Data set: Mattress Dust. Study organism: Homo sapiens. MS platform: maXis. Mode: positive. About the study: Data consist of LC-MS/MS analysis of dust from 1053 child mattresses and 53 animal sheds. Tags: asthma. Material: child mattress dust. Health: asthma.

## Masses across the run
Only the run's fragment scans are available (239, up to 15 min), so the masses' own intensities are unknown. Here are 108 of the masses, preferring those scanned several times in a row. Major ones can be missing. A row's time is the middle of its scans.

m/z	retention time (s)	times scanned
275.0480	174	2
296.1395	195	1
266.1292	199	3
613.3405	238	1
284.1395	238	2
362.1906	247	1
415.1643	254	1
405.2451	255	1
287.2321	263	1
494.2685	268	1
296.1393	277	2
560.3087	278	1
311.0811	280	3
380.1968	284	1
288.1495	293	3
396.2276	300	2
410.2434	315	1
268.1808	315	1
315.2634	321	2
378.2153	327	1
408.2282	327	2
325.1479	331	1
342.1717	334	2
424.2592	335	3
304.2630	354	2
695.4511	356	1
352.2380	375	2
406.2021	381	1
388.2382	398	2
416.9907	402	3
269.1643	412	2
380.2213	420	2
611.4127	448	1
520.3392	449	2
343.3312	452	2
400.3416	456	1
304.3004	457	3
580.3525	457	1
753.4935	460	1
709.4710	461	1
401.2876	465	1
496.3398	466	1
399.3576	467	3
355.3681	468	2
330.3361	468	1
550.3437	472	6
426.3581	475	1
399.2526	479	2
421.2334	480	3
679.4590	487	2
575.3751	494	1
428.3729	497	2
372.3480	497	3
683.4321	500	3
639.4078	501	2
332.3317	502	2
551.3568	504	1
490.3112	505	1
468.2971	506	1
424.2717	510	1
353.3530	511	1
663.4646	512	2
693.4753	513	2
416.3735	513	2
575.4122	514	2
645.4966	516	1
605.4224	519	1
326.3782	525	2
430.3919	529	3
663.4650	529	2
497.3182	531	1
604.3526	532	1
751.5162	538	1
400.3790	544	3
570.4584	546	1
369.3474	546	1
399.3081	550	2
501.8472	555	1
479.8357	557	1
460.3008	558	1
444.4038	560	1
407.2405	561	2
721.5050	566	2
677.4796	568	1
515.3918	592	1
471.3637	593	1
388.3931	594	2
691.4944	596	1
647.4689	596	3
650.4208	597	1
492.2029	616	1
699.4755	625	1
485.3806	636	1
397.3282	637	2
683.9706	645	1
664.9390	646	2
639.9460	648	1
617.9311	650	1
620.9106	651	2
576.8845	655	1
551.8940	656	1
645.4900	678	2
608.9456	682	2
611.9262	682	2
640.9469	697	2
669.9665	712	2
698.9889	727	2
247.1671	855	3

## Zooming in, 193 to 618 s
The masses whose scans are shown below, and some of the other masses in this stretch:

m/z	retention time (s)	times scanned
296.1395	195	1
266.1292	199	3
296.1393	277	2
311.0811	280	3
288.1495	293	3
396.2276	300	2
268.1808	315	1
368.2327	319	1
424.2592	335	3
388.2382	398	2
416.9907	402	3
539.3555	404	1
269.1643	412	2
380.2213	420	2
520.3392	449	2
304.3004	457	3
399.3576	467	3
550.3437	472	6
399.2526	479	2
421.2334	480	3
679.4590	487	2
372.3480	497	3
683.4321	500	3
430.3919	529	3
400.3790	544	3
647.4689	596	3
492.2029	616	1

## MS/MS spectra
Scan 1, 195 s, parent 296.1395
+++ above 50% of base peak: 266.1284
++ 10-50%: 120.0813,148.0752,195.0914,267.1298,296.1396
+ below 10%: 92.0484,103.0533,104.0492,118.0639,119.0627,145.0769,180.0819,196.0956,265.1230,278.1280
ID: Best ion formula, uncertain: C17H18N3O2+.
Peak assignments: 92.0484 = C6H6N+ | 118.0639 = C8H8N+ | 120.0813 = C8H10N+ | 148.0752 = C9H10NO+ | 180.0819 = C13H10N+ | 195.0914 = C13H11N2+ | 266.1284 = C16H16N3O+ | 296.1396 = C17H18N3O2+ (precursor)

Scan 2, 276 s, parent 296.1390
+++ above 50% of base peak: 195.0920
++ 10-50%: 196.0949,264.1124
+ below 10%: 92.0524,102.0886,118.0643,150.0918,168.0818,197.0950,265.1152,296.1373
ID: Best ion formula, uncertain: C17H18N3O2+.
Peak assignments: 150.0918 = C9H12NO+ | 195.0920 = C13H11N2+ | 264.1124 = C16H14N3O+ | 296.1373 = C17H18N3O2+ (precursor)

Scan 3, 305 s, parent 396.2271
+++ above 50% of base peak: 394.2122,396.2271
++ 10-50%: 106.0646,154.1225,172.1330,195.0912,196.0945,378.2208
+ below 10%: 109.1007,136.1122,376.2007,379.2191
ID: Ranked ion formulas (unconfirmed): C23H30N3O3+ 0.42. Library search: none.

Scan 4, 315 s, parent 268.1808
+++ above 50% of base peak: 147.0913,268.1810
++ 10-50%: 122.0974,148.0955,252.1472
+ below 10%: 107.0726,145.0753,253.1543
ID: Likely Auramine, CN(C)c1ccc(C(N)=C2C=CC(=[N+](C)C)C=C2)cc1 (C17H21N3, [M+H]+). Class: Benzene and substituted derivatives.
Peak assignments: 122.0974 = C8H12N+ | 145.0753 = C9H9N2+ | 147.0913 = C9H11N2+ | 252.1472 = C16H18N3+ | 268.1810 = C17H22N3+ (precursor)
Ranked candidates: Auramine, CN(C)c1ccc(C(N)=C2C=CC(=[N+](C)C)C=C2)cc1 as [M+H]+: 0.72 | CNc1ccc(C(=N)c2ccc(NC)c(C)c2)cc1C as [M+H]+: 0.21 | none of these: 0.07

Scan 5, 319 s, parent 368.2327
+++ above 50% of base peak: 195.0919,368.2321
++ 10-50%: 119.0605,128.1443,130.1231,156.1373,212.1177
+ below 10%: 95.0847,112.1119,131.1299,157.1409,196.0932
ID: Ranked ion formulas (unconfirmed): C22H30N3O2+ 0.65. Top candidate: [M+H]+ of C22H29N3O2. Under C22H30N3O2+: fragments: 212.1177 C13H14N3+, 195.0919 C13H11N2+, 156.1373 C9H18NO+, 130.1231 C7H16NO+, 128.1443 C8H18N+, 119.0605 C7H7N2+, 112.1119 C7H14N+, 95.0847 C7H11+. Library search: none.

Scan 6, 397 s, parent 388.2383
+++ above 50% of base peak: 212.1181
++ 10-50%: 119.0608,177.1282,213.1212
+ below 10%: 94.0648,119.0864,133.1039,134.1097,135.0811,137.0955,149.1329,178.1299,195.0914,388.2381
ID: Best ion formula, uncertain: C25H30N3O+. Class: Benzene and substituted derivatives.
Peak assignments: 94.0648 = C6H8N+ | 119.0608 = C7H7N2+ | 177.1282 = C12H17O+ | 195.0914 = C13H11N2+ | 212.1181 = C13H14N3+ | 388.2381 = C25H30N3O+ (precursor)

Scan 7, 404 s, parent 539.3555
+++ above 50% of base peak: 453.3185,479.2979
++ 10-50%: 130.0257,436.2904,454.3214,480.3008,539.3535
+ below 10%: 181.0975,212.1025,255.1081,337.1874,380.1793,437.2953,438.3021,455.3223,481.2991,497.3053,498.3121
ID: Best ion formula, uncertain: C26H47N6O6+.
Peak assignments: 130.0257 = C3H4N3O3+ | 212.1025 = C9H14N3O3+ | 255.1081 = C10H15N4O4+ | 337.1874 = C16H25N4O4+ | 436.2904 = C22H38N5O4+ | 453.3185 = C22H41N6O4+ | 479.2979 = C23H39N6O5+ | 481.2991 = C24H41N4O6+ | 497.3053 = C23H41N6O6+ | 539.3535 = C26H47N6O6+ (precursor)

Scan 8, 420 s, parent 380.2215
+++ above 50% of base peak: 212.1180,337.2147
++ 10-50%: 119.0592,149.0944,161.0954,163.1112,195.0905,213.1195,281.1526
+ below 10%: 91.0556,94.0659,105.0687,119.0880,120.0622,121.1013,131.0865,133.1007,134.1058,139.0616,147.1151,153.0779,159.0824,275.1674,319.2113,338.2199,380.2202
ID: Losses from the precursor: HNCO to 337.2147. Fragments with one fitting formula: 94.0659 C6H8N+. No confident formula. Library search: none.

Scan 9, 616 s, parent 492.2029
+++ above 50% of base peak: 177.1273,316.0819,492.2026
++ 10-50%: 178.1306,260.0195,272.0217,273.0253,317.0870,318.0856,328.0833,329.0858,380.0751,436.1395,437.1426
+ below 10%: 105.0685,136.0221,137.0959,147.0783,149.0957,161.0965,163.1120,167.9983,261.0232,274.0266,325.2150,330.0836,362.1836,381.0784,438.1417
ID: Best ion formula, uncertain: C29H34NO2S2+.
Peak assignments: 105.0685 = C8H9+ | 136.0221 = C7H6NS+ | 137.0959 = C9H13O+ | 149.0957 = C10H13O+ | 161.0965 = C11H13O+ | 163.1120 = C11H15O+ | 177.1273 = C12H17O+ | 260.0195 = C13H10NOS2+ | 272.0217 = C14H10NOS2+ | 325.2150 = C22H29O2+ | 328.0833 = C18H18NOS2+ | 380.0751 = C21H18NO2S2+ | 436.1395 = C25H26NO2S2+ | 492.2026 = C29H34NO2S2+ (precursor)

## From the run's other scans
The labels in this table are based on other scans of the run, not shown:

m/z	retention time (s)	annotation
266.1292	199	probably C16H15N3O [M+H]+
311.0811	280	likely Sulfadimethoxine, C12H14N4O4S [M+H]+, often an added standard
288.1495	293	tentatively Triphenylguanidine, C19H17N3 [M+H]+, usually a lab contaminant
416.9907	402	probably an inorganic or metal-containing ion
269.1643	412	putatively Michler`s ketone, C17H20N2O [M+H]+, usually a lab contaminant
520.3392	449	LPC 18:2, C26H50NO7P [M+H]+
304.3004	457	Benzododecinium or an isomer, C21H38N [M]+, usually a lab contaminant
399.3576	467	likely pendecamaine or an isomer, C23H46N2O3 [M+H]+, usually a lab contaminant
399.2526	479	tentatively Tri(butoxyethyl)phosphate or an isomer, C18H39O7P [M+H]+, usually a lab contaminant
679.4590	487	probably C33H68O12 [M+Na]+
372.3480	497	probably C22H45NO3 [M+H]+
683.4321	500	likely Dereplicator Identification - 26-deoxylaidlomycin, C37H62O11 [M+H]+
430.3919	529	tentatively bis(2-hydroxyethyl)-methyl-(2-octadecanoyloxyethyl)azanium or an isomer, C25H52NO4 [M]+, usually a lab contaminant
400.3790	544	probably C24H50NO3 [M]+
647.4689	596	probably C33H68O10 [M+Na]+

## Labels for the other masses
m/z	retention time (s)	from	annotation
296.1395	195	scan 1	tentatively C17H18N3O2+
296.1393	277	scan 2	tentatively C17H18N3O2+
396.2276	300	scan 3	not assigned
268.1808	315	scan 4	likely Auramine, C17H21N3 [M+H]+, usually a lab contaminant
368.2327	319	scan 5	not assigned
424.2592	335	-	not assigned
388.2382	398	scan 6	tentatively C25H30N3O+
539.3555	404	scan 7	tentatively C26H47N6O6+
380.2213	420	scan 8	not assigned
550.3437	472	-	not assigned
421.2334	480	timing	probably [M+Na]+ of the molecule that gives 399.2526 (tentatively Tri(butoxyethyl)phosphate or an isomer), usually a lab contaminant
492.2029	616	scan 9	tentatively C29H34NO2S2+

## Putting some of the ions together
- At 479 s, 2 masses probably come from one molecule, tentatively Tri(butoxyethyl)phosphate or an isomer (C18H39O7P), usually a lab contaminant: 399.2526 [M+H]+ and 421.2334 [M+Na]+.